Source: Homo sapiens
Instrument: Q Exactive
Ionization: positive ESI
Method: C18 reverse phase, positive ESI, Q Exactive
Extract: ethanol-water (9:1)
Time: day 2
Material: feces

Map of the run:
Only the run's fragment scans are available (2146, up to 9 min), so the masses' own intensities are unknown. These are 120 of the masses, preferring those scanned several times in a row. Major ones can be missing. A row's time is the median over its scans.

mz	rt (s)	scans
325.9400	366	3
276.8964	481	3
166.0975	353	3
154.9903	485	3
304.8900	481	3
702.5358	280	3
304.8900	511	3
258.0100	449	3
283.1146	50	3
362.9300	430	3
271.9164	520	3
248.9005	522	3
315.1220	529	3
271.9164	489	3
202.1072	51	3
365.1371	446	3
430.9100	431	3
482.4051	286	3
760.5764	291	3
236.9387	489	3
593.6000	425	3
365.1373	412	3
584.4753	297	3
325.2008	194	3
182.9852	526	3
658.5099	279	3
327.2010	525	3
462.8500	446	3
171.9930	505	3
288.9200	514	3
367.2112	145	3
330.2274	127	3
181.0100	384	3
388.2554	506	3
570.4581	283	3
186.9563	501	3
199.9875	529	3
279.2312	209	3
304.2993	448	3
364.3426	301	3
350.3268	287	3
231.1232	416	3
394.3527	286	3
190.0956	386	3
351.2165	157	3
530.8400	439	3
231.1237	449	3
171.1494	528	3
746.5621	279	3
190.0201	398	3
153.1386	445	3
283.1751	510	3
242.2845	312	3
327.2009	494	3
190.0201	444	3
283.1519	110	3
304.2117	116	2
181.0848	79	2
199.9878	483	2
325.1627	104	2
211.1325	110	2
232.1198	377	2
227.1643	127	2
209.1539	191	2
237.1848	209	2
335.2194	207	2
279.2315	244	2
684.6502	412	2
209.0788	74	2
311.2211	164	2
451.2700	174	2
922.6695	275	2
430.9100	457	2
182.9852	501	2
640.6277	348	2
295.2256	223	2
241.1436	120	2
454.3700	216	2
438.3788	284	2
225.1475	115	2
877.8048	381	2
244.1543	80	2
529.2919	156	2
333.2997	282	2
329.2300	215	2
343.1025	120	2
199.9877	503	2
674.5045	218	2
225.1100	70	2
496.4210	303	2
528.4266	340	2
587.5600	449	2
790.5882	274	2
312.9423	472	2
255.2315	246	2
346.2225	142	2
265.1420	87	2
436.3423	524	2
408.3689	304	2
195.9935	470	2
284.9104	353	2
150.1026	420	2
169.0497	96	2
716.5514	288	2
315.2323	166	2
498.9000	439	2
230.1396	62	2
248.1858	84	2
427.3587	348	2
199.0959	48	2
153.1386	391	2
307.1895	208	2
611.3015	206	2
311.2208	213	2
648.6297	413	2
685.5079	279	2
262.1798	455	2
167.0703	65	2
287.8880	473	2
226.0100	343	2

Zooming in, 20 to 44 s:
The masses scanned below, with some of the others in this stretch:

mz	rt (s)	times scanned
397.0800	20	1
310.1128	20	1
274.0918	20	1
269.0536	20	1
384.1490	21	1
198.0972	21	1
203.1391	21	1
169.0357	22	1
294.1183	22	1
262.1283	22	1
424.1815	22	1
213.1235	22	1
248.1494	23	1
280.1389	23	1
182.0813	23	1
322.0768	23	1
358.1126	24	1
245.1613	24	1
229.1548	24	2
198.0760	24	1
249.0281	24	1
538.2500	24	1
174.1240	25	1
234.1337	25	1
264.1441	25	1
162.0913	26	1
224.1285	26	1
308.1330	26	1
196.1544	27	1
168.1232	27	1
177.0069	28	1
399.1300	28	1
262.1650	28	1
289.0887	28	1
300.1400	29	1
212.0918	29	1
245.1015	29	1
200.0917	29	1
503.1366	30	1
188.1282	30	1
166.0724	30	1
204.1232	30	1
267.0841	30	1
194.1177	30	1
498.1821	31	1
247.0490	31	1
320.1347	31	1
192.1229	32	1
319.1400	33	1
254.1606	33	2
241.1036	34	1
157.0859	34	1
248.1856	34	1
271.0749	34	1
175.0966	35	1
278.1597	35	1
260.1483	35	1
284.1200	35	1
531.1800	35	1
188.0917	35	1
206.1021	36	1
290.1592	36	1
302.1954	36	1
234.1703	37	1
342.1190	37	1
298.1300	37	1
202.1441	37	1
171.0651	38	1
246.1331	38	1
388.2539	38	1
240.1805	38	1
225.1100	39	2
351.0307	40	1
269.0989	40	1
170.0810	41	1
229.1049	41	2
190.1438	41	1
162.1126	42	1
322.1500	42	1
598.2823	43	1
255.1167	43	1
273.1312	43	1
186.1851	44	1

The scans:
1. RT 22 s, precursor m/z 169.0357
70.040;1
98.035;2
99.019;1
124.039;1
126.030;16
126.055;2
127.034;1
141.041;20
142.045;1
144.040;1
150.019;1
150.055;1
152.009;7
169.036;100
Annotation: [M+H]+ of Uric acid (C5H4N4O3); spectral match. O=c1[nH]c(=O)c2[nH]c(=O)[nH]c2[nH]1. Compound class: Imidazopyrimidines.
Fragment ions:
- m/z 98.035 C3H4N3O+ loss of C2HNO2
- m/z 99.019 C3H3N2O2+ loss of C2H2N2O
- m/z 126.030 C4H4N3O2+ loss of HNCO
- m/z 141.041 C4H5N4O2+ loss of CO
- m/z 169.036 precursor

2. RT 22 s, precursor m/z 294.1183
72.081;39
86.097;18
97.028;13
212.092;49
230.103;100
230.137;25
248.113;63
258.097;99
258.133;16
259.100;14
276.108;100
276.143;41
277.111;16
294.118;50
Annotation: C11H20NO8+; most likely C11H19NO8 as [M+H]+. No structure assigned. Estimated probability 0.97. Likely class: Carboxylic acids and derivatives.
Fragment ions:
- m/z 72.081 C4H10N+
- m/z 86.097 C5H12N+
- m/z 97.028 C5H5O2+ loss of C6H15NO6
- m/z 212.092 C10H14NO4+
- m/z 230.103 C10H16NO5+ loss of CH2O2 + H2O
- m/z 248.113 C10H18NO6+ loss of CH2O2
- m/z 258.097 C11H16NO6+ loss of 2 H2O
- m/z 276.108 C11H18NO7+ loss of H2O
- m/z 294.118 precursor
Chance of each structure for C11H19NO8 [M+H]+:
- CC(C)C(NC(=O)C1OC(O)C(O)C(O)C1O)C(=O)O (in silico), p=0.13
- other, p=0.87

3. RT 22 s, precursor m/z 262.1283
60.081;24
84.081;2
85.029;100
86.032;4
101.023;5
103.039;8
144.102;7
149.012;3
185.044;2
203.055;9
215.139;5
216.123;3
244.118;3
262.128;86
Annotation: acylcarnitine; CAR 4:1;O2; C11H19NO6; [M+H]+.
Fragment ions:
- m/z 60.081 C3H10N+
- m/z 85.029 C4H5O2+ loss of C7H15NO4
- m/z 101.023 C4H5O3+ loss of C7H15NO3
- m/z 103.039 C4H7O3+ loss of C7H13NO3
- m/z 144.102 C7H14NO2+ loss of C4H6O4
- m/z 203.055 C8H11O6+ loss of C3H9N
- m/z 262.128 precursor

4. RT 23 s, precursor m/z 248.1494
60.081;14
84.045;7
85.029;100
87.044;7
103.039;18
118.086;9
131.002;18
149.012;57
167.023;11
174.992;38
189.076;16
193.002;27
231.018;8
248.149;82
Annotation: [M+H]+ of CAR 4:0;O, C11H21NO5 (rule-based lipid annotation).
Fragment ions:
- m/z 60.081 C3H10N+ loss of C8H12O5
- m/z 84.045 C4H6NO+ loss of C7H16O4
- m/z 85.029 C4H5O2+ loss of C7H17NO3
- m/z 87.044 C4H7O2+ loss of C7H15NO3
- m/z 103.039 C4H7O3+ loss of C7H15NO2
- m/z 118.086 C5H12NO2+ loss of C6H10O3
- m/z 189.076 C8H13O5+ loss of C3H9N
- m/z 248.149 precursor

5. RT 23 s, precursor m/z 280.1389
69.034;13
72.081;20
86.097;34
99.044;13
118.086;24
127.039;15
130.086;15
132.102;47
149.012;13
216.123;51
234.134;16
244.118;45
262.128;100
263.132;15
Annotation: C11H22NO7+; most likely C11H21NO7 as [M+H]+. No structure assigned. Estimated probability 0.88.
Fragment ions:
- m/z 69.034 C4H5O+
- m/z 72.081 C4H10N+
- m/z 86.097 C5H12N+ loss of C6H10O7
- m/z 99.044 C5H7O2+ loss of C6H15NO5
- m/z 118.086 C5H12NO2+ loss of C6H10O5
- m/z 127.039 C6H7O3+
- m/z 130.086 C6H12NO2+ loss of C5H10O5
- m/z 132.102 C6H14NO2+ loss of C5H8O5
- m/z 216.123 C10H18NO4+ loss of CH2O2 + H2O
- m/z 234.134 C10H20NO5+ loss of CH2O2
- m/z 244.118 C11H18NO5+ loss of 2 H2O
- m/z 262.128 C11H20NO6+ loss of H2O
Chance of each structure for C11H21NO7 [M+H]+:
- CC(C)C(NC(C=O)C(O)C(O)C(O)CO)C(=O)O, p=0.13
- N-(1-deoxy-fructopyranos-1-yl)-valine betaine, CC(C)C(NCC1(O)OCC(O)C(O)C1O)C(=O)O, p=0.10
- CC(C)C(NCC(=O)C(O)C(O)C(O)CO)C(=O)O, p=0.07
- N-(1-Deoxy-1-fructosyl)valine, CC(C)C(NCC1(O)OC(CO)C(O)C1O)C(=O)O, p=0.05
- CC(C)C(NC1OC(CO)C(O)C(O)C1O)C(=O)O, p=0.04
- other, p=0.61

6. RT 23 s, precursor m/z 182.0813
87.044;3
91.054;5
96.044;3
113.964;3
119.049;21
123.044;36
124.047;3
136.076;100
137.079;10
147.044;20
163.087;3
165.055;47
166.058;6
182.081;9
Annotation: Level 2: Tyrosine | C9H11NO3 | [M+H]+ | NC(Cc1ccc(O)cc1)C(=O)O.
Fragment ions:
- m/z 91.054 C7H7+ loss of C2H5NO3
- m/z 119.049 C8H7O+ loss of CH5NO2
- m/z 123.044 C7H7O2+ loss of C2H5NO
- m/z 136.076 C8H10NO+ loss of CH2O2
- m/z 147.044 C9H7O2+ loss of H2O + NH3
- m/z 165.055 C9H9O3+ loss of NH3
- m/z 182.081 precursor

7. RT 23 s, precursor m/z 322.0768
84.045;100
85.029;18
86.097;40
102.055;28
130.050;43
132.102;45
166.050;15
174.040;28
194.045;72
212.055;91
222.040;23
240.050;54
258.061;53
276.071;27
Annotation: C11H16NO10+; most likely C11H15NO10 as [M+H]+. No structure assigned. Estimated probability 0.96. Likely class: Carboxylic acids and derivatives.
Fragment ions:
- m/z 84.045 C4H6NO+
- m/z 85.029 C4H5O2+
- m/z 86.097 C5H12N+
- m/z 102.055 C4H8NO2+
- m/z 130.050 C5H8NO3+ loss of C6H8O7
- m/z 166.050 C8H8NO3+ loss of C3H8O7
- m/z 174.040 C6H8NO5+ loss of C5H8O5
- m/z 194.045 C9H8NO4+
- m/z 212.055 C9H10NO5+ loss of C2H6O5
- m/z 222.040 C10H8NO5+
- m/z 240.050 C10H10NO6+
- m/z 258.061 C10H12NO7+ loss of CH2O2 + H2O
- m/z 276.071 C10H14NO8+ loss of CH2O2

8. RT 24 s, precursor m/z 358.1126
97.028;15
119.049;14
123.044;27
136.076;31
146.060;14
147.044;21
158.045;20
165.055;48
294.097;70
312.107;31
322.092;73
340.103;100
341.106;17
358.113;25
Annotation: C15H20NO9+; most likely C15H19NO9 as [M+H]+. No structure assigned. Estimated probability 0.97. Likely class: Carboxylic acids and derivatives.
Fragment ions:
- m/z 97.028 C5H5O2+
- m/z 119.049 C8H7O+
- m/z 123.044 C7H7O2+
- m/z 136.076 C8H10NO+
- m/z 146.060 C9H8NO+
- m/z 147.044 C9H7O2+
- m/z 158.045 C6H8NO4+
- m/z 165.055 C9H9O3+ loss of C6H11NO6
- m/z 294.097 C14H16NO6+ loss of CH2O2 + H2O
- m/z 312.107 C14H18NO7+ loss of CH2O2
- m/z 322.092 C15H16NO7+ loss of 2 H2O
- m/z 340.103 C15H18NO8+ loss of H2O
- m/z 358.113 precursor
Chance of each structure for C15H19NO9 [M+H]+:
- O=C(O)C(Cc1ccc(O)cc1)NC(=O)C1OC(O)C(O)C(O)C1O (in silico), p=0.16
- other, p=0.84

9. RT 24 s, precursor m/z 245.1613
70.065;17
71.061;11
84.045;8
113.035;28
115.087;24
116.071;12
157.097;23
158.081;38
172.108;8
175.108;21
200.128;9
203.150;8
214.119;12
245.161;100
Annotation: C10H21N4O3+; most likely C10H20N4O3 as [M+H]+. No structure assigned. Estimated probability 0.91. Likely class: Carboxylic acids and derivatives.
Fragment ions:
- m/z 70.065 C4H8N+ loss of C6H13N3O3
- m/z 71.061 C3H7N2+ loss of C7H14N2O3
- m/z 84.045 C4H6NO+ loss of C6H15N3O2
- m/z 113.035 C4H5N2O2+ loss of C6H16N2O
- m/z 115.087 C5H11N2O+ loss of C5H10N2O2
- m/z 116.071 C5H10NO2+ loss of C5H11N3O
- m/z 157.097 C7H13N2O2+ loss of C3H8N2O
- m/z 158.081 C7H12NO3+ loss of C3H9N3
- m/z 172.108 C7H14N3O2+ loss of C3H7NO
- m/z 175.108 C7H15N2O3+ loss of C3H6N2
- m/z 203.150 C8H19N4O2+ loss of C2H2O
- m/z 214.119 C9H16N3O3+ loss of CH5N
- m/z 245.161 precursor
Chance of each structure for C10H20N4O3 [M+H]+:
- CN=C(NC)NCCCC(NC(C)=O)C(=O)O (in silico), p=0.21
- other, p=0.79

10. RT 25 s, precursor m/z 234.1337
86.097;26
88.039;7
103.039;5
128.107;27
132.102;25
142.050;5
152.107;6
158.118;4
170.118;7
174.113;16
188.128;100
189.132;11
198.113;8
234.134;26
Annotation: Ion formula C10H20NO5+; adduct and structure open. Estimated probability 1.00.
Fragment ions:
- m/z 86.097 C5H12N+ loss of C5H8O5
- m/z 88.039 C3H6NO2+ loss of C7H14O3
- m/z 103.039 C4H7O3+ loss of C6H13NO2
- m/z 128.107 C7H14NO+ loss of C3H6O4
- m/z 132.102 C6H14NO2+ loss of C4H6O3
- m/z 152.107 C9H14NO+
- m/z 170.118 C9H16NO2+ loss of CH2O2 + H2O
- m/z 174.113 C8H16NO3+ loss of C2H4O2
- m/z 188.128 C9H18NO3+ loss of CH2O2
- m/z 198.113 C10H16NO3+ loss of 2 H2O
- m/z 234.134 precursor

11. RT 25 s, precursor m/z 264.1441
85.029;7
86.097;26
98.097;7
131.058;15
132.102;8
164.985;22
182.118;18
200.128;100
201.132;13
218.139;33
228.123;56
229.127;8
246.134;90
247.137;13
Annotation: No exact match. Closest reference: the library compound, CC(C)CC(NC(C=O)C(O)C(O)C(O)CO)C(=O)O ([M+H]+ 294.1547), shifted by -30.0106 (-CH2O). Likely C11H21NO6, observed as [M+H]+. The scaffold is a hypothesis.
Fragment ions:
- m/z 85.029 C4H5O2+ loss of C7H17NO4
- m/z 86.097 C5H12N+ loss of C6H10O6
- m/z 98.097 C6H12N+ loss of C5H10O6
- m/z 132.102 C6H14NO2+ loss of C5H8O4
- m/z 182.118 C10H16NO2+
- m/z 200.128 C10H18NO3+ loss of CH2O2 + H2O
- m/z 218.139 C10H20NO4+ loss of CH2O2
- m/z 228.123 C11H18NO4+ loss of 2 H2O
- m/z 246.134 C11H20NO5+ loss of H2O

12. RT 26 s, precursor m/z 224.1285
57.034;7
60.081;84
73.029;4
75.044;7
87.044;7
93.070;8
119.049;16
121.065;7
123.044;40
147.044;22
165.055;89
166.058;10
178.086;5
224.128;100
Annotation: Ion formula C12H18NO3+; adduct and structure open. Estimated probability 1.00.
Fragment ions:
- m/z 57.034 C3H5O+ loss of C9H13NO2
- m/z 60.081 C3H10N+ loss of C9H8O3
- m/z 73.029 C3H5O2+ loss of C9H13NO
- m/z 75.044 C3H7O2+ loss of C9H11NO
- m/z 87.044 C4H7O2+ loss of C8H11NO
- m/z 93.070 C7H9+ loss of C5H9NO3
- m/z 119.049 C8H7O+ loss of C4H11NO2
- m/z 121.065 C8H9O+ loss of C4H9NO2
- m/z 123.044 C7H7O2+ loss of C5H11NO
- m/z 147.044 C9H7O2+
- m/z 165.055 C9H9O3+ loss of C3H9N
- m/z 178.086 C10H12NO2+ loss of C2H6O
- m/z 224.128 precursor

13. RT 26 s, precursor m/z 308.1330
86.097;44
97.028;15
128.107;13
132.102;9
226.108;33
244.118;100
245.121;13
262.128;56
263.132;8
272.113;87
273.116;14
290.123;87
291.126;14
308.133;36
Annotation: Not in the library, but it fragments like a known compound (CC(C)(C)C(N)C(=O)OCC(=O)C(O)C(O)C(O)CO) offset by +13.9793 = +O -H2. Ion C12H22NO8+, neutral C12H21NO8. The formula is firmer than the structure.
Fragment ions:
- m/z 86.097 C5H12N+
- m/z 97.028 C5H5O2+
- m/z 128.107 C7H14NO+ loss of C5H8O7
- m/z 132.102 C6H14NO2+ loss of C6H8O6
- m/z 226.108 C11H16NO4+
- m/z 244.118 C11H18NO5+ loss of CH2O2 + H2O
- m/z 262.128 C11H20NO6+ loss of CH2O2
- m/z 272.113 C12H18NO6+ loss of 2 H2O
- m/z 290.123 C12H20NO7+ loss of H2O
- m/z 308.133 precursor

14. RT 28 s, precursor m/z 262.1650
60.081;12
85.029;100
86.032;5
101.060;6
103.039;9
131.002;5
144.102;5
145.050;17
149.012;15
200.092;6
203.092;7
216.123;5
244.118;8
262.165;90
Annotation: Lipid: CAR 5:0;O (C12H23NO5, [M+H]+). Only the carbons, unsaturation and extra oxygens of the chain are known.
Fragment ions:
- m/z 60.081 C3H10N+
- m/z 85.029 C4H5O2+ loss of C8H19NO3
- m/z 101.060 C5H9O2+ loss of C7H15NO3
- m/z 103.039 C4H7O3+ loss of C8H17NO2
- m/z 144.102 C7H14NO2+ loss of C5H10O3
- m/z 145.050 C6H9O4+ loss of C6H15NO
- m/z 200.092 C9H14NO4+
- m/z 203.092 C9H15O5+ loss of C3H9N
- m/z 216.123 C10H18NO4+ loss of C2H6O
- m/z 262.165 precursor

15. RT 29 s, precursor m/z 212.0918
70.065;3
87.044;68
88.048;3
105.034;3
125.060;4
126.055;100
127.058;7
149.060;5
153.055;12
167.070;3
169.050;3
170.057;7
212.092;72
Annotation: Ion formula C10H14NO4+; adduct and structure open. Estimated probability 0.99.
Fragment ions:
- m/z 87.044 C4H7O2+ loss of C6H7NO2
- m/z 125.060 C7H9O2+ loss of C3H5NO2
- m/z 126.055 C6H8NO2+ loss of C4H6O2
- m/z 149.060 C9H9O2+ loss of CH5NO2
- m/z 153.055 C8H9O3+ loss of C2H5NO
- m/z 212.092 precursor
Chance of each structure for C10H13NO4 [M+H]+:
- 4-(3-hydroxy-2-methyl-4-oxo-1-pyridinyl)butanoic acid, Cc1c(O)c(=O)ccn1CCCC(=O)O, p=0.27
- other, p=0.73

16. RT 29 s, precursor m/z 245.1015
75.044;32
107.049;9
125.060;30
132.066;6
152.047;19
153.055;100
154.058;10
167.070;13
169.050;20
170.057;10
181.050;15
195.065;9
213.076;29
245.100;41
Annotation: C11H17O6+; most likely C11H16O6 as [M+H]+. No structure assigned. Estimated probability 0.96.
Fragment ions:
- m/z 75.044 C3H7O2+ loss of C8H10O4
- m/z 107.049 C7H7O+ loss of C4H10O5
- m/z 125.060 C7H9O2+ loss of C4H8O4
- m/z 152.047 C8H8O3+•
- m/z 153.055 C8H9O3+ loss of C3H8O3
- m/z 167.070 C9H11O3+ loss of C2H6O3
- m/z 169.050 C8H9O4+ loss of C3H8O2
- m/z 181.050 C9H9O4+
- m/z 195.065 C10H11O4+
- m/z 213.076 C10H13O5+ loss of CH4O
- m/z 245.100 precursor

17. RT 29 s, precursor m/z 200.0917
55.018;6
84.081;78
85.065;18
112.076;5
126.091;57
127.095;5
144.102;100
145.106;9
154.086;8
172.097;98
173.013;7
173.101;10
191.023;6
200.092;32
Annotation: Ion formula C9H14NO4+; adduct and structure open. Estimated probability 0.99.
Fragment ions:
- m/z 55.018 C3H3O+ loss of C6H11NO3
- m/z 84.081 C5H10N+ loss of C4H4O4
- m/z 85.065 C5H9O+ loss of C4H5NO3
- m/z 112.076 C6H10NO+ loss of C3H4O3
- m/z 126.091 C7H12NO+ loss of C2H2O3
- m/z 144.102 C7H14NO2+ loss of C2O2
- m/z 154.086 C8H12NO2+ loss of CH2O2
- m/z 172.097 C8H14NO3+ loss of CO
- m/z 200.092 precursor

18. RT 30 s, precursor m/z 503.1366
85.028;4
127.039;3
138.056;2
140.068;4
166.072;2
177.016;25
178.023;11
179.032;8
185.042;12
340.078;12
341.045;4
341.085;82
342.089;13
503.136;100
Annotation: C19H28NaO14+; most likely C19H28O14 as [M+Na]+. No structure assigned. Estimated probability 0.98. Likely class: Organooxygen compounds.
Fragment ions:
- m/z 85.028 C4H5O2+
- m/z 177.016 C7H6NaO4+
- m/z 178.023 C7H7NaO4+•
- m/z 179.032 C7H8NaO4+
- m/z 185.042 C6H10NaO5+
- m/z 340.078 C13H17NaO9+•
- m/z 341.085 C13H18NaO9+ loss of C6H10O5
- m/z 503.136 precursor
Chance of each structure for C19H28O14 [M+Na]+:
- COc1cc(O)cc(OC2OC(CO)C(O)C(O)C2O)c1OC1OC(CO)C(O)C(O)C1O (in silico), p=0.11
- COc1c(OC2OC(CO)C(O)C(O)C2O)ccc(OC2OC(CO)C(O)C(O)C2O)c1O (in silico), p=0.04
- COc1cc(OC2OC(CO)C(O)C(O)C2O)cc(O)c1OC1OC(CO)C(O)C(O)C1O (in silico), p=0.04
- other, p=0.81

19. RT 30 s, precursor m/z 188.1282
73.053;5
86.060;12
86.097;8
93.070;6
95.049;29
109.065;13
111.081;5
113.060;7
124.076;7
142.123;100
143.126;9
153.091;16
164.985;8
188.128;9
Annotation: C9H18NO3+; most likely C9H17NO3 as [M+H]+. No structure assigned. Estimated probability 0.83. Likely class: Carboxylic acids and derivatives.
Fragment ions:
- m/z 86.060 C4H8NO+ loss of C5H10O2
- m/z 86.097 C5H12N+ loss of C4H6O3
- m/z 93.070 C7H9+
- m/z 95.049 C6H7O+
- m/z 109.065 C7H9O+
- m/z 111.081 C7H11O+ loss of C2H7NO2
- m/z 113.060 C6H9O2+ loss of C3H9NO
- m/z 124.076 C7H10NO+
- m/z 142.123 C8H16NO+ loss of CH2O2
- m/z 153.091 C9H13O2+ loss of H2O + NH3
- m/z 188.128 precursor

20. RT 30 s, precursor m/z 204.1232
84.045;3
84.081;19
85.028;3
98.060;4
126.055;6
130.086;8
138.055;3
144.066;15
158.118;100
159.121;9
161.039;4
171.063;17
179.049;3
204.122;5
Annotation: Ion formula C9H18NO4+; adduct and structure open. Estimated probability 1.00. Likely class: Carboxylic acids and derivatives.
Fragment ions:
- m/z 84.081 C5H10N+ loss of C4H8O4
- m/z 98.060 C5H8NO+ loss of C4H10O3
- m/z 126.055 C6H8NO2+
- m/z 130.086 C6H12NO2+ loss of C3H6O2
- m/z 144.066 C6H10NO3+ loss of C3H8O
- m/z 158.118 C8H16NO2+ loss of CH2O2
- m/z 204.122 precursor

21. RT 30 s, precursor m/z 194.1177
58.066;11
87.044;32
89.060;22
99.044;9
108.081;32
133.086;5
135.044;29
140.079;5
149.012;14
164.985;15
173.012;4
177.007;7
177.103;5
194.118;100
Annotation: Ion formula C11H16NO2+; adduct and structure open. Estimated probability 0.99.
Fragment ions:
- m/z 58.066 C3H8N+ loss of C8H8O2
- m/z 87.044 C4H7O2+ loss of C7H9N
- m/z 99.044 C5H7O2+ loss of C6H9N
- m/z 108.081 C7H10N+ loss of C4H6O2
- m/z 135.044 C8H7O2+ loss of C3H9N
- m/z 194.118 precursor

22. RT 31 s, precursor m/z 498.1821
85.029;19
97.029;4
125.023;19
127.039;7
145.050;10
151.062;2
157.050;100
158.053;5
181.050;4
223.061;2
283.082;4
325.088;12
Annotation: Elutes with scan 18, and together they fit one molecule, C19H28O14, as [M+Na]+ there and [M+NH4]+ here. So this ion is probably C19H32NO14+.
Fragment ions:
- m/z 85.029 C4H5O2+
- m/z 97.029 C5H5O2+
- m/z 125.023 C6H5O3+
- m/z 127.039 C6H7O3+
- m/z 145.050 C6H9O4+
- m/z 157.050 C7H9O4+
Chance of each structure for C19H28O14 [M+NH4]+:
- COc1cc(OC2OC(COC3OC(CO)C(O)C(O)C3O)C(O)C(O)C2O)cc(O)c1O (in silico), p=0.09
- COc1c(O)cc(OC2OC(COC3OC(CO)C(O)C(O)C3O)C(O)C(O)C2O)cc1O (in silico), p=0.04
- other, p=0.87

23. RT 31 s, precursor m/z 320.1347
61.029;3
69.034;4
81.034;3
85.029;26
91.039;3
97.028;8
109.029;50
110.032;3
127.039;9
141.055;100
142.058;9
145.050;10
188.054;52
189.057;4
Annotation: Ion formula C13H22NO8+; adduct and structure open. Estimated probability 1.00. Likely class: Organooxygen compounds.
Fragment ions:
- m/z 85.029 C4H5O2+
- m/z 97.028 C5H5O2+
- m/z 109.029 C6H5O2+
- m/z 127.039 C6H7O3+ loss of C7H15NO5
- m/z 141.055 C7H9O3+ loss of C6H13NO5
- m/z 145.050 C6H9O4+ loss of C7H13NO4
- m/z 188.054 C7H10NO5+ loss of C6H12O3

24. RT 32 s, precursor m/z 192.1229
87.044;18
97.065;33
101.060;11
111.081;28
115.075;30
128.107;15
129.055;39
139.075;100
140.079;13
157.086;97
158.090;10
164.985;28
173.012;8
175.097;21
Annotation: Ion formula C8H18NO4+; adduct and structure open. Estimated probability 1.00.
Fragment ions:
- m/z 87.044 C4H7O2+ loss of C4H11NO2
- m/z 97.065 C6H9O+
- m/z 101.060 C5H9O2+ loss of C3H9NO2
- m/z 111.081 C7H11O+
- m/z 115.075 C6H11O2+ loss of C2H7NO2
- m/z 129.055 C6H9O3+
- m/z 139.075 C8H11O2+ loss of 2 H2O + NH3
- m/z 157.086 C8H13O3+ loss of H2O + NH3
- m/z 175.097 C8H15O4+ loss of NH3

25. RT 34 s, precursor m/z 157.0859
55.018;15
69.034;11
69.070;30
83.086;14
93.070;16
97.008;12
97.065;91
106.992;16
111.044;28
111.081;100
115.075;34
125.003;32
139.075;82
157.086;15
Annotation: Ion formula C8H13O3+; adduct and structure open. Estimated probability 1.00.
Fragment ions:
- m/z 55.018 C3H3O+ loss of C5H10O2
- m/z 69.034 C4H5O+ loss of C4H8O2
- m/z 69.070 C5H9+ loss of C3H4O3
- m/z 83.086 C6H11+ loss of C2H2O3
- m/z 93.070 C7H9+ loss of CH2O2 + H2O
- m/z 97.065 C6H9O+ loss of C2H4O2
- m/z 111.044 C6H7O2+ loss of C2H6O
- m/z 111.081 C7H11O+ loss of CH2O2
- m/z 115.075 C6H11O2+ loss of C2H2O
- m/z 139.075 C8H11O2+ loss of H2O
- m/z 157.086 precursor

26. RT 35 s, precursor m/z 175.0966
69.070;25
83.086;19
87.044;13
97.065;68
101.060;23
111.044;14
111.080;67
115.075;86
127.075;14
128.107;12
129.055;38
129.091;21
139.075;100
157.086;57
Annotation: Ion formula C8H15O4+; adduct and structure open. Estimated probability 1.00.
Fragment ions:
- m/z 69.070 C5H9+ loss of C3H6O4
- m/z 83.086 C6H11+ loss of C2H4O4
- m/z 87.044 C4H7O2+ loss of C4H8O2
- m/z 97.065 C6H9O+ loss of C2H6O3
- m/z 101.060 C5H9O2+ loss of C3H6O2
- m/z 111.044 C6H7O2+
- m/z 111.080 C7H11O+ loss of CH2O2 + H2O
- m/z 115.075 C6H11O2+ loss of C2H4O2
- m/z 127.075 C7H11O2+ loss of CH4O2
- m/z 129.055 C6H9O3+ loss of C2H6O
- m/z 129.091 C7H13O2+ loss of CH2O2
- m/z 139.075 C8H11O2+ loss of 2 H2O
- m/z 157.086 C8H13O3+ loss of H2O

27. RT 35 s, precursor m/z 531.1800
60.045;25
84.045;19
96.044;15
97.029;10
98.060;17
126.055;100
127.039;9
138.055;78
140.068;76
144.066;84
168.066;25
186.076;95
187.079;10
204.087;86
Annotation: Ion formula C22H31N2O13+; adduct and structure open. Estimated probability 0.96. Likely class: Organooxygen compounds.
Fragment ions:
- m/z 60.045 C2H6NO+
- m/z 84.045 C4H6NO+
- m/z 96.044 C5H6NO+
- m/z 97.029 C5H5O2+
- m/z 98.060 C5H8NO+
- m/z 126.055 C6H8NO2+
- m/z 127.039 C6H7O3+
- m/z 138.055 C7H8NO2+
- m/z 144.066 C6H10NO3+
- m/z 168.066 C8H10NO3+
- m/z 186.076 C8H12NO4+
- m/z 204.087 C8H14NO5+

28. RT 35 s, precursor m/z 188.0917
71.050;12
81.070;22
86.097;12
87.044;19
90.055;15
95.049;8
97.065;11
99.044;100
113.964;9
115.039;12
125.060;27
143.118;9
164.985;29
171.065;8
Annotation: C8H14NO4+; most likely C8H13NO4 as [M+H]+. No structure assigned. Estimated probability 0.85.
Fragment ions:
- m/z 71.050 C4H7O+ loss of C4H7NO3
- m/z 81.070 C6H9+ loss of C2H5NO4
- m/z 86.097 C5H12N+ loss of C3H2O4
- m/z 87.044 C4H7O2+ loss of C4H7NO2
- m/z 90.055 C3H8NO2+ loss of C5H6O2
- m/z 95.049 C6H7O+ loss of C2H7NO3
- m/z 97.065 C6H9O+ loss of C2H5NO3
- m/z 99.044 C5H7O2+ loss of C3H7NO2
- m/z 115.039 C5H7O3+ loss of C3H7NO
- m/z 125.060 C7H9O2+ loss of CH5NO2
- m/z 171.065 C8H11O4+ loss of NH3
Chance of each structure for C8H13NO4 [M+H]+:
- 2-(4-oxopentanoylamino)propanoic acid, CC(=O)CCC(=O)NC(C)C(=O)O, p=0.49
- other, p=0.51

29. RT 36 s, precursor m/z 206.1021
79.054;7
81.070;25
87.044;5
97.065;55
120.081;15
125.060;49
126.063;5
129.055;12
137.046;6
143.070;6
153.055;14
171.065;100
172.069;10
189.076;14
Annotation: C8H16NO5+; most likely C8H12O5 as [M+NH4]+. No structure assigned. Estimated probability 0.95.
Fragment ions:
- m/z 79.054 C6H7+
- m/z 81.070 C6H9+ loss of C2H7NO5
- m/z 87.044 C4H7O2+ loss of C4H9NO3
- m/z 97.065 C6H9O+ loss of C2H7NO4
- m/z 125.060 C7H9O2+
- m/z 129.055 C6H9O3+ loss of C2H7NO2
- m/z 143.070 C7H11O3+ loss of CH5NO2
- m/z 153.055 C8H9O3+ loss of 2 H2O + NH3
- m/z 171.065 C8H11O4+ loss of H2O + NH3
- m/z 189.076 C8H13O5+ loss of NH3

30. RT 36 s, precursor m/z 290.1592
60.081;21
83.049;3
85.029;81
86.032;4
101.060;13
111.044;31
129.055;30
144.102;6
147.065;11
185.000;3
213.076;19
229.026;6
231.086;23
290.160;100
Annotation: CAR 6:1;O2, C13H23NO6, [M+H]+ (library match). The places of the oxygens and of any double bond are not determined. Compound class: acylcarnitine.
Fragment ions:
- m/z 60.081 C3H10N+
- m/z 83.049 C5H7O+
- m/z 85.029 C4H5O2+
- m/z 101.060 C5H9O2+ loss of C8H15NO4
- m/z 111.044 C6H7O2+ loss of C7H17NO4
- m/z 129.055 C6H9O3+ loss of C7H15NO3
- m/z 144.102 C7H14NO2+ loss of C6H10O4
- m/z 213.076 C10H13O5+
- m/z 231.086 C10H15O6+ loss of C3H9N
- m/z 290.160 precursor

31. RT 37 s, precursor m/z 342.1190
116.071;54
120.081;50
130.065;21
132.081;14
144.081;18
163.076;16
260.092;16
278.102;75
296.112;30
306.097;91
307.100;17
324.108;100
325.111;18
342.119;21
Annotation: C15H20NO8+; most likely C15H19NO8 as [M+H]+. No structure assigned. Estimated probability 0.99. Likely class: Carboxylic acids and derivatives.
Fragment ions:
- m/z 116.071 C5H10NO2+
- m/z 120.081 C8H10N+
- m/z 130.065 C9H8N+
- m/z 132.081 C9H10N+
- m/z 144.081 C10H10N+ loss of C5H10O8
- m/z 163.076 C10H11O2+ loss of C5H9NO6
- m/z 260.092 C14H14NO4+
- m/z 278.102 C14H16NO5+ loss of CH2O2 + H2O
- m/z 296.112 C14H18NO6+ loss of CH2O2
- m/z 306.097 C15H16NO6+ loss of 2 H2O
- m/z 324.108 C15H18NO7+ loss of H2O
- m/z 342.119 precursor
Chance of each structure for C15H19NO8 [M+H]+:
- O=C(O)C(Cc1ccccc1)NC(=O)C1OC(O)C(O)C(O)C1O (in silico), p=0.15
- O=C(O)C(Cc1ccccc1)NCC(=O)C(O)C(O)C(O)C(=O)O, p=0.05
- other, p=0.80

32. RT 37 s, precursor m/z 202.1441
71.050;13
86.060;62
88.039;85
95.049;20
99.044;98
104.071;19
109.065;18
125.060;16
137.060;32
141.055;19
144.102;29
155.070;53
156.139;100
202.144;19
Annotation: C10H20NO3+; most likely C10H19NO3 as [M+H]+. No structure assigned. Estimated probability 0.96. Likely class: Carboxylic acids and derivatives.
Fragment ions:
- m/z 71.050 C4H7O+ loss of C6H13NO2
- m/z 86.060 C4H8NO+ loss of C6H12O2
- m/z 88.039 C3H6NO2+ loss of C7H14O
- m/z 95.049 C6H7O+
- m/z 99.044 C5H7O2+ loss of C5H13NO
- m/z 104.071 C4H10NO2+ loss of C6H10O
- m/z 109.065 C7H9O+
- m/z 125.060 C7H9O2+
- m/z 144.102 C7H14NO2+ loss of C3H6O
- m/z 156.139 C9H18NO+ loss of CH2O2
- m/z 202.144 precursor
Chance of each structure for C10H19NO3 [M+H]+:
- CC(=O)CCNC(CC(C)C)C(=O)O (in silico), p=0.19
- N-(5-Methyl-3-oxohexyl)alanine, CC(C)CC(=O)CCNC(C)C(=O)O, p=0.04
- other, p=0.77

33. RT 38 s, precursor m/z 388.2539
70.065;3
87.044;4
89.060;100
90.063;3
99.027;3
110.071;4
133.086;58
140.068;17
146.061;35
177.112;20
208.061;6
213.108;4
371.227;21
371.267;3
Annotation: Ion formula C16H38NO9+; adduct and structure open. Estimated probability 0.99. Likely class: Organooxygen compounds.
Fragment ions:
- m/z 89.060 C4H9O2+
- m/z 133.086 C6H13O3+
- m/z 177.112 C8H17O4+
- m/z 371.227 C16H35O9+ loss of NH3

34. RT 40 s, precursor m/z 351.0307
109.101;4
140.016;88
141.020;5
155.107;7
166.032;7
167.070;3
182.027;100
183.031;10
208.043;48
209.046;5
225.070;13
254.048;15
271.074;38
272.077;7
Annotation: C11H15N2O7S2+; most likely C11H14N2O7S2 as [M+H]+. No structure assigned. Estimated probability 0.99. Likely class: Carboxylic acids and derivatives.
Fragment ions:
- m/z 109.101 C8H13+
- m/z 140.016 C6H6NOS+
- m/z 155.107 C9H15O2+ loss of C2N2O5S2
- m/z 166.032 C8H8NOS+ loss of C3H7NO6S
- m/z 182.027 C8H8NO2S+ loss of C3H7NO5S
- m/z 208.043 C10H10NO2S+ loss of CH5NO5S
- m/z 225.070 C10H13N2O2S+ loss of CH2O5S
- m/z 254.048 C11H12NO4S+ loss of H3NO3S
- m/z 271.074 C11H15N2O4S+ loss of SO3
Chance of each structure for C11H14N2O7S2 [M+H]+:
- CC(=O)Nc1ccc(OS(=O)(=O)O)c(SCC(N)C(=O)O)c1 (in silico), p=0.20
- other, p=0.80

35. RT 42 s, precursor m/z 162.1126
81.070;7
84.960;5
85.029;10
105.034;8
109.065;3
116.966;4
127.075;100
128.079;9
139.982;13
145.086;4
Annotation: C7H16NO3+; most likely C7H12O3 as [M+NH4]+. No structure assigned. Estimated probability 0.96.
Fragment ions:
- m/z 81.070 C6H9+
- m/z 85.029 C4H5O2+
- m/z 127.075 C7H11O2+ loss of H2O + NH3
- m/z 145.086 C7H13O3+ loss of NH3

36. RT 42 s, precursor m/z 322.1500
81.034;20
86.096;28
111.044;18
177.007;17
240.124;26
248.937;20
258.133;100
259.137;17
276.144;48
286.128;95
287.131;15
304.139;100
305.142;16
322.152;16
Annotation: C13H24NO8+; most likely C13H23NO8 as [M+H]+. No structure assigned. Estimated probability 0.98. Likely class: Carboxylic acids and derivatives.
Fragment ions:
- m/z 81.034 C5H5O+
- m/z 86.096 C5H12N+
- m/z 111.044 C6H7O2+
- m/z 240.124 C12H18NO4+
- m/z 258.133 C12H20NO5+ loss of CH2O2 + H2O
- m/z 276.144 C12H22NO6+ loss of CH2O2
- m/z 286.128 C13H20NO6+ loss of 2 H2O
- m/z 304.139 C13H22NO7+ loss of H2O
- m/z 322.152 precursor

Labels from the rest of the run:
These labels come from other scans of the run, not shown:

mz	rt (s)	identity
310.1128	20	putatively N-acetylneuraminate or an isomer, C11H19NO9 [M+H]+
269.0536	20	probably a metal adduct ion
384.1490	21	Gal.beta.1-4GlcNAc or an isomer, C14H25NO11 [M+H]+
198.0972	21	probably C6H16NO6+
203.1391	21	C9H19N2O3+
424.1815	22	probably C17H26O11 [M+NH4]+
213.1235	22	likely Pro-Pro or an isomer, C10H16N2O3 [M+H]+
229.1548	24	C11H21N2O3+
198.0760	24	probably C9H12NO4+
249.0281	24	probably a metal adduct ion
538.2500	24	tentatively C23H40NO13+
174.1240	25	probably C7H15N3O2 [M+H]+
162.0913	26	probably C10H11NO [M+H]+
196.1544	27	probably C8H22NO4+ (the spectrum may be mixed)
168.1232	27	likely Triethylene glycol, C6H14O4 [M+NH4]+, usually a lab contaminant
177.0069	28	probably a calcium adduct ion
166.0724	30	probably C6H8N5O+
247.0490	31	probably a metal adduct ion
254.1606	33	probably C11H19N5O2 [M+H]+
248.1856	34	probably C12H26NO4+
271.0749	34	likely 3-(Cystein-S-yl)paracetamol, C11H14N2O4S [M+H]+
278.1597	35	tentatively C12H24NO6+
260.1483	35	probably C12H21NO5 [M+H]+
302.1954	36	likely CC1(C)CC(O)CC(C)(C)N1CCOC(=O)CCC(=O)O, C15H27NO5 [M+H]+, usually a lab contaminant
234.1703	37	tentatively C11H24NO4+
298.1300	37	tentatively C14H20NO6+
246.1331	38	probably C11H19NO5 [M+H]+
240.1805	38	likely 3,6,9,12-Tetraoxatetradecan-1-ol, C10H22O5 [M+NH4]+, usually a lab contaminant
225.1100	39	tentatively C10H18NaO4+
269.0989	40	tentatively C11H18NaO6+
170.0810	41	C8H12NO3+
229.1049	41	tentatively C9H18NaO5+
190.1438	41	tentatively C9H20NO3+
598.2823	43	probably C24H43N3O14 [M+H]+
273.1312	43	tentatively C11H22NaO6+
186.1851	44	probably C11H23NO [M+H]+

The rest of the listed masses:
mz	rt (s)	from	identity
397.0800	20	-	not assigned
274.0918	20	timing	probably [M+H-2H2O]+ of the molecule that gives 310.1128 (putatively N-acetylneuraminate or an isomer)
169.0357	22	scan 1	putatively Uric acid, C5H4N4O3 [M+H]+
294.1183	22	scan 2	probably C11H19NO8 [M+H]+
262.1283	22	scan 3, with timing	CAR 4:1;O2, C11H19NO6 [M+H]+, though it may just be [M+H-H2O]+ of the molecule that gives 280.1389 (C11H21NO7)
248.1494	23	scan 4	CAR 4:0;O, C11H21NO5 [M+H]+
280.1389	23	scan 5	probably C11H21NO7 [M+H]+
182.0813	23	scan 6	putatively Tyrosine, C9H11NO3 [M+H]+
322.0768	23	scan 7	probably C11H15NO10 [M+H]+
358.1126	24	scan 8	probably C15H19NO9 [M+H]+
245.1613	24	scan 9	probably C10H20N4O3 [M+H]+
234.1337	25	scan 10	C10H20NO5+
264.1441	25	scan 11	probably C11H21NO6 [M+H]+
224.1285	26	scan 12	C12H18NO3+
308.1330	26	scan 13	C12H22NO8+
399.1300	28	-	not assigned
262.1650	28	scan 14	CAR 5:0;O, C12H23NO5 [M+H]+
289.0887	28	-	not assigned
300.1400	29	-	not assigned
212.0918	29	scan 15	C10H14NO4+
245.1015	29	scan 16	probably C11H16O6 [M+H]+
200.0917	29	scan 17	C9H14NO4+
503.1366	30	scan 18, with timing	probably [M+Na]+ of the molecule that gives 498.1821 (C19H28O14)
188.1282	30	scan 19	probably C9H17NO3 [M+H]+
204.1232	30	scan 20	C9H18NO4+
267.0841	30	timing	probably [M+Na]+ of the molecule that gives 245.1015 (C11H16O6)
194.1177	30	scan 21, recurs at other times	C11H16NO2+ (perhaps background, or a peak's tail)
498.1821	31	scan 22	probably C19H28O14 [M+NH4]+
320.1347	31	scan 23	C13H22NO8+
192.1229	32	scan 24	C8H18NO4+
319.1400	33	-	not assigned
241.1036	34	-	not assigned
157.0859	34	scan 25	C8H13O3+
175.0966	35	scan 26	C8H15O4+
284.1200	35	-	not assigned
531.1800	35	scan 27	C22H31N2O13+
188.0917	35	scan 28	probably C8H13NO4 [M+H]+
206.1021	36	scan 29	probably C8H12O5 [M+NH4]+
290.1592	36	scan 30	putatively CAR 6:1;O2, C13H23NO6 [M+H]+
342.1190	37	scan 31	probably C15H19NO8 [M+H]+
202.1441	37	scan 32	probably C10H19NO3 [M+H]+
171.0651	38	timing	probably [M+H-H2O]+ of the molecule that gives 206.1021 (C8H12O5)
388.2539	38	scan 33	C16H38NO9+
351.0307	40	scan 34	probably C11H14N2O7S2 [M+H]+
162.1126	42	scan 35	probably C7H12O3 [M+NH4]+
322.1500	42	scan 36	probably C13H23NO8 [M+H]+
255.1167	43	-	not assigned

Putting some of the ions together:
- At 20 s, 2 masses probably come from one molecule, putatively N-acetylneuraminate or an isomer (C11H19NO9): 310.1128 [M+H]+ and 274.0918 [M+H-2H2O]+.
- At 29 s, 2 masses probably come from one molecule, C11H16O6: 245.1015 [M+H]+ and 267.0841 [M+Na]+.
- At 31 s, 2 masses probably come from one molecule, C19H28O14: 498.1821 [M+NH4]+ and 503.1366 [M+Na]+.
- At 36 s, 2 masses probably come from one molecule, C8H12O5: 206.1021 [M+NH4]+ and 171.0651 [M+H-H2O]+.